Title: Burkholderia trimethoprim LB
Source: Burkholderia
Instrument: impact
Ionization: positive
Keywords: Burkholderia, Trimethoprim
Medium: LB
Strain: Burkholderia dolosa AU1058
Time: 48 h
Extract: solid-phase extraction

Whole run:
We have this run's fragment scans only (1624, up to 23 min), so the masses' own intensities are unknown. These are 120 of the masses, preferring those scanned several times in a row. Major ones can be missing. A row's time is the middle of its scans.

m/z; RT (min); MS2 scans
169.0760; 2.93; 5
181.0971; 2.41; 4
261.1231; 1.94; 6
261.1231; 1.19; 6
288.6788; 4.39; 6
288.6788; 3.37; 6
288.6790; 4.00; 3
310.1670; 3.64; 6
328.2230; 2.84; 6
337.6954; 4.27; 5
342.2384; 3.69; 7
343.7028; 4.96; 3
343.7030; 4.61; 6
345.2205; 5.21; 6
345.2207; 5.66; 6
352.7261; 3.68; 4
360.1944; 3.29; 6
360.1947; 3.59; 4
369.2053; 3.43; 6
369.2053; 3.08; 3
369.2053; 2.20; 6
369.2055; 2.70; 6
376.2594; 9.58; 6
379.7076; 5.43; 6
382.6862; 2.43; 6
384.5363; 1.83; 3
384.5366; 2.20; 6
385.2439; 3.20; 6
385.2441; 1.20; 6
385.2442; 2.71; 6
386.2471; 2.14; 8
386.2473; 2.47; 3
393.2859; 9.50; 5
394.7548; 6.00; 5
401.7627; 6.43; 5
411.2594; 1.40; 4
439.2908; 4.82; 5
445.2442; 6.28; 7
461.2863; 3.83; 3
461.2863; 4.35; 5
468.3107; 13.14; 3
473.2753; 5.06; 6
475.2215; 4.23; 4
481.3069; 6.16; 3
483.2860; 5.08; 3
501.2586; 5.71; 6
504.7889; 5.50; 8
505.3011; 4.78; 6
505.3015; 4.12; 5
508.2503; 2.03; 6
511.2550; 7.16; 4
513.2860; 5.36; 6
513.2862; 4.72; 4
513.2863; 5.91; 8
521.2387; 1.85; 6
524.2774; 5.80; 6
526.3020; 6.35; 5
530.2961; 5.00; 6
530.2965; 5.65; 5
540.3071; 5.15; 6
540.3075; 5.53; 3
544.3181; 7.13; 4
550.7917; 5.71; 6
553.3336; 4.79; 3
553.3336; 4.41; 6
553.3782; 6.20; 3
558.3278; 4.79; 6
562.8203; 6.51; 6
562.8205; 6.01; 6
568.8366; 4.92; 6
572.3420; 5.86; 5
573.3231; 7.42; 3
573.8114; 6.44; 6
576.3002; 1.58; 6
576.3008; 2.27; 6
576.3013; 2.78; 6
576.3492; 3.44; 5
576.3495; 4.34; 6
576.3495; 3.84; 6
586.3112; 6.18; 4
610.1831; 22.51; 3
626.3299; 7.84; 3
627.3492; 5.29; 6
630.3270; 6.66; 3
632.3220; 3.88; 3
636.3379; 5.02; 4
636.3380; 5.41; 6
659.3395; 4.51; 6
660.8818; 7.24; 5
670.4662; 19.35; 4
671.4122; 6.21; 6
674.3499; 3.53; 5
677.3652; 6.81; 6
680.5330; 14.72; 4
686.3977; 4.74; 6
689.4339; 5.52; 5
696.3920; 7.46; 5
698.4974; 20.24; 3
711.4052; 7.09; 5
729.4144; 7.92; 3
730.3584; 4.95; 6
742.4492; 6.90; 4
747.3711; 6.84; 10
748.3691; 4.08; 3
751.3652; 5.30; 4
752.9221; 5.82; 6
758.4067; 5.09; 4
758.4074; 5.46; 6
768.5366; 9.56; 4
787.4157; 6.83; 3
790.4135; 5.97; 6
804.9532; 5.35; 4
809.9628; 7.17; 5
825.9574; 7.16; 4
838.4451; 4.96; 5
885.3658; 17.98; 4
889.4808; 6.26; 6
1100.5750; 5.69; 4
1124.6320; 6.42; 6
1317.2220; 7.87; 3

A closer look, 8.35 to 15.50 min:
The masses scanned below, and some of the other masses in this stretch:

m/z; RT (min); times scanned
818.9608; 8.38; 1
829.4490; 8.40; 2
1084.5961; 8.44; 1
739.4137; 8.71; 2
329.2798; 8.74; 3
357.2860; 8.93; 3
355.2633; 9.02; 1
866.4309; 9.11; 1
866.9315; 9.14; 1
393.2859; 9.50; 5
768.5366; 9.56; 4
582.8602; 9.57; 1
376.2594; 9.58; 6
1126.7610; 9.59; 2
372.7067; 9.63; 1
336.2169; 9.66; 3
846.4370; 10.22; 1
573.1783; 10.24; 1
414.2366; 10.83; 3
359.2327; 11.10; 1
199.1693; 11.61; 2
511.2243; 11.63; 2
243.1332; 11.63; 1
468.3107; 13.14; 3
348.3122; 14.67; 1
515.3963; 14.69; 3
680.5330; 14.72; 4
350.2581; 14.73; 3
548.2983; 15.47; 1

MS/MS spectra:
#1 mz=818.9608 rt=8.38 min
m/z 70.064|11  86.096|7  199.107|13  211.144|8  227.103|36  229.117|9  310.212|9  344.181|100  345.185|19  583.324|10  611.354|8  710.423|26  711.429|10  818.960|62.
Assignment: Small ions: 86.096 C5H12N+.

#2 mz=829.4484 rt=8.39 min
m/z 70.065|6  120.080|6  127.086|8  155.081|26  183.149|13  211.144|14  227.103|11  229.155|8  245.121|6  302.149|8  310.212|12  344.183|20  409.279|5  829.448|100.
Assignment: Small ions: 155.081 C7H11N2O2+, 70.065 C4H8N+. Possible markers: 70.065 (proline immonium).

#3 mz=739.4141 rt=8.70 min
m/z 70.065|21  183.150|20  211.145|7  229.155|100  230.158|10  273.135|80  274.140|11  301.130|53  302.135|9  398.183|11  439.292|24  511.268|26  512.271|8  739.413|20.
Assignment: Ion C37H55N8O8+, likely [M+H]+ of C37H54N8O8; structure open. Confidence 0.84. Class: Carboxylic acids and derivatives.
Assigned peaks: m/z 70.065 C4H8N+ | m/z 211.145 C11H19N2O2+ | m/z 229.155 C11H21N2O3+ | m/z 273.135 C14H17N4O2+ | m/z 301.130 C15H17N4O3+ | m/z 398.183 C20H24N5O4+ | m/z 739.413 C37H55N8O8+ precursor

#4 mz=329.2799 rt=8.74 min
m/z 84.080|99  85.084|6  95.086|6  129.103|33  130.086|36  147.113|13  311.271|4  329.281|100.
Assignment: [M+H]+ of C18H36N2O3; a weak lead is Lauroyl Lysine, CCCCCCCCCCCC(=O)NCCCCC(N)C(=O)O or something close to it. Confidence 0.63. Class: Carboxylic acids and derivatives.
Assigned peaks: m/z 84.080 C5H10N+ | m/z 95.086 C7H11+ | m/z 129.103 C6H13N2O+ | m/z 130.086 C6H12NO2+ | m/z 147.113 C6H15N2O2+ | m/z 329.281 C18H37N2O3+ precursor

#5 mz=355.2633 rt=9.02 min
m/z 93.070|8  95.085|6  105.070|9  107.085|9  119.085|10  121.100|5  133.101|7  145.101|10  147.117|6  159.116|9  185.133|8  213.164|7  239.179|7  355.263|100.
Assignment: Ion C24H35O2+, likely [M+H-2H2O]+ of C24H38O4; structure open. Confidence 0.83. Class: Steroids and steroid derivatives.
Assigned peaks: m/z 93.070 C7H9+ | m/z 95.085 C7H11+ | m/z 105.070 C8H9+ | m/z 107.085 C8H11+ | m/z 119.085 C9H11+ | m/z 121.100 C9H13+ | m/z 133.101 C10H13+ | m/z 145.101 C11H13+ | m/z 147.117 C11H15+ | m/z 159.116 C12H15+ | m/z 185.133 C14H17+ | m/z 213.164 C16H21+ | m/z 239.179 C18H23+ | m/z 355.263 C24H35O2+ precursor
Possible structures for C24H38O4 [M+H-2H2O]+ (probability): Apocholic acid, CC(CCC(=O)O)C1CCC2=C3CCC4CC(O)CCC4(C)C3CC(O)C21C, p=0.19 | CC(CCC(=O)O)C1CCC2C3C(O)CC4CCC=CC4(C)C3CC(O)C12C, p=0.11 | none of these, p=0.70

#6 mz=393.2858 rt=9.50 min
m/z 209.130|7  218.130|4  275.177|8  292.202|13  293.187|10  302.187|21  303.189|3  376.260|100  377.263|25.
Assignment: [M+NH4]+ of C21H33N3O3; best candidate, uncertain: CC(C)(C)C(=O)Nc1cc(NC(=O)C(C)(C)C)cc(NC(=O)C(C)(C)C)c1. Confidence 0.67. Class: Benzene and substituted derivatives.
Assigned peaks: m/z 292.202 C16H26N3O2+ | m/z 302.187 C19H26O3+• | m/z 376.260 C21H34N3O3+ (loss of NH3)
Possible structures for C21H33N3O3 [M+NH4]+ (probability): CC(C)(C)C(=O)Nc1cc(NC(=O)C(C)(C)C)cc(NC(=O)C(C)(C)C)c1, p=0.67 | N-[3,5-bis(2-methylbutanoylamino)phenyl]-2-methylbutanamide, CCC(C)C(=O)Nc1cc(NC(=O)C(C)CC)cc(NC(=O)C(C)CC)c1, p=0.05 | none of these, p=0.28

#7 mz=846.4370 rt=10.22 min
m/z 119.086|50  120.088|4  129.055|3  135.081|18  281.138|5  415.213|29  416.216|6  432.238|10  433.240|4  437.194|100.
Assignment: Small ions: 135.081 C9H11O+, 119.086 C9H11+.

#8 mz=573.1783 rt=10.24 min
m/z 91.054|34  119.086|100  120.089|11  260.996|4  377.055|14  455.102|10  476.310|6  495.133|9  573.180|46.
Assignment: Small ions: 119.086 C9H11+, 91.054 C7H7+. Possible markers: 91.054 (benzyl or tropylium).

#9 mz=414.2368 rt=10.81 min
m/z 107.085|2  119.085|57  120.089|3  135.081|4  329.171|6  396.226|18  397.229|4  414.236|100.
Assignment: Mass differences fit H2O to 396.226. Small ions: 119.085 C9H11+.

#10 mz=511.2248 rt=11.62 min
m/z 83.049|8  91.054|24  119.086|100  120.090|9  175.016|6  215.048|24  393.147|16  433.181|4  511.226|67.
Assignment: Ion formula probably C29H36O6P+. Confidence 0.78.
Assigned peaks: m/z 83.049 C5H7O+ | m/z 91.054 C7H7+ | m/z 119.086 C9H11+ | m/z 175.016 C6H8O4P+ | m/z 215.048 C9H12O4P+ | m/z 393.147 C20H26O6P+ | m/z 511.226 C29H36O6P+ precursor
Possible structures for C29H35O6P [M+H]+ (probability): CC(C)(c1ccccc1)c1ccc(OP2(=O)OCC(CO)(CO)CO2)c(C(C)(C)c2ccccc2)c1 (in silico), p=0.10 | none of these, p=0.90

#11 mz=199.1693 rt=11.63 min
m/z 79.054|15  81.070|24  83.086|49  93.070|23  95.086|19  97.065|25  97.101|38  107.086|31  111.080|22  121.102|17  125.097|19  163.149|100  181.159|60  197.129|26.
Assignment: Likely 5-Dodecanolide, CCCCCCCC1CCCC(=O)O1 (C12H22O2, [M+H]+). Confidence 0.71. Class: Lactones.
Assigned peaks: m/z 79.054 C6H7+ | m/z 81.070 C6H9+ | m/z 83.086 C6H11+ | m/z 93.070 C7H9+ | m/z 95.086 C7H11+ | m/z 97.065 C6H9O+ | m/z 97.101 C7H13+ | m/z 107.086 C8H11+ | m/z 111.080 C7H11O+ (loss of C5H12O) | m/z 121.102 C9H13+ | m/z 125.097 C8H13O+ (loss of C4H10O) | m/z 163.149 C12H19+ (loss of 2 H2O) | m/z 181.159 C12H21O+ (loss of H2O)
Possible structures for C12H22O2 [M+H]+ (probability): 5-Dodecanolide, CCCCCCCC1CCCC(=O)O1, p=0.71 | gamma-Dodecalactone, CCCCCCCCC1CCC(=O)O1, p=0.05 | 7-Hexyloxepan-2-one, CCCCCCC1CCCCC(=O)O1, p=0.05 | none of these, p=0.19

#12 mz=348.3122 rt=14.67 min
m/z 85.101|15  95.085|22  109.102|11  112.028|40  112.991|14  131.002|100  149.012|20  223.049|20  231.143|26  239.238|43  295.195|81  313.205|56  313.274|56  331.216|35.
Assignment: Composition C19H42NO4+; not identified further. Some main peaks are unassigned, so the spectrum may be mixed.

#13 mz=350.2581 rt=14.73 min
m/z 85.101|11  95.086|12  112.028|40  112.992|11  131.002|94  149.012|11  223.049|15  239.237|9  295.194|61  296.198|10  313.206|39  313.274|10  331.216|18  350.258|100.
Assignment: Small ions: 95.086 C7H11+, 85.101 C6H13+.

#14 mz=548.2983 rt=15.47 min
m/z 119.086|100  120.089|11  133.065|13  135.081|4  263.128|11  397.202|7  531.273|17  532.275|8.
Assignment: Mass differences fit NH3 to 531.273. Small ions: 119.086 C9H11+.

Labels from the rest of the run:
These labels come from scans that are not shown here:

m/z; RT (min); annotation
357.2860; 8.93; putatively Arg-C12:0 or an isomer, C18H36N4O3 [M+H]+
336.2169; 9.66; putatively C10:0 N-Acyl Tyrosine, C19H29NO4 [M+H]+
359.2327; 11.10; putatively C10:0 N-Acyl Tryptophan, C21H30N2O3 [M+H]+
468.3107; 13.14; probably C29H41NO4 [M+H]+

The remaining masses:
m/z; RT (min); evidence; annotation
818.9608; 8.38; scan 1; unassigned
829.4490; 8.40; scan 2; unassigned
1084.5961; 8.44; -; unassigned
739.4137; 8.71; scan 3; probably C37H54N8O8 [M+H]+
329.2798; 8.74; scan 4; tentatively Lauroyl Lysine or an isomer, C18H36N2O3 [M+H]+
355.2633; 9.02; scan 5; probably C24H38O4 [M+H-2H2O]+
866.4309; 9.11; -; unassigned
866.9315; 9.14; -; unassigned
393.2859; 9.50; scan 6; tentatively CC(C)(C)C(=O)Nc1cc(NC(=O)C(C)(C)C)cc(NC(=O)C(C)(C)C)c1, C21H33N3O3 [M+NH4]+, usually a lab contaminant
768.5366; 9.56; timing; probably [2M+NH4]+ of the molecule that gives 393.2859 (C21H33N3O3), usually a lab contaminant
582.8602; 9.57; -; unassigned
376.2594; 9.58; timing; probably [M+H]+ of the molecule that gives 393.2859 (C21H33N3O3), usually a lab contaminant
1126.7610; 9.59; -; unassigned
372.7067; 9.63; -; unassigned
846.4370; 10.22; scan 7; unassigned
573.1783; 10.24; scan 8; unassigned
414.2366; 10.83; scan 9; unassigned
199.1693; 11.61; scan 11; likely 5-Dodecanolide, C12H22O2 [M+H]+
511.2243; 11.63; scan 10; tentatively C29H36O6P+
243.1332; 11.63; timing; probably [M+2Na-H]+ of the molecule that gives 199.1693 (likely 5-Dodecanolide)
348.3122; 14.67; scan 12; probably C19H42NO4+ (the spectrum may be mixed)
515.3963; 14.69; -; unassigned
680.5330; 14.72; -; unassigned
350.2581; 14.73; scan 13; unassigned
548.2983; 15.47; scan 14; unassigned

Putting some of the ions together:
- At 9.50 min, 3 masses probably come from one molecule, tentatively CC(C)(C)C(=O)Nc1cc(NC(=O)C(C)(C)C)cc(NC(=O)C(C)(C)C)c1 (C21H33N3O3), usually a lab contaminant: 393.2859 [M+NH4]+, 376.2594 [M+H]+ and 768.5366 [2M+NH4]+.
- At 11.61 min, 2 masses probably come from one molecule, likely 5-Dodecanolide (C12H22O2): 199.1693 [M+H]+ and 243.1332 [M+2Na-H]+.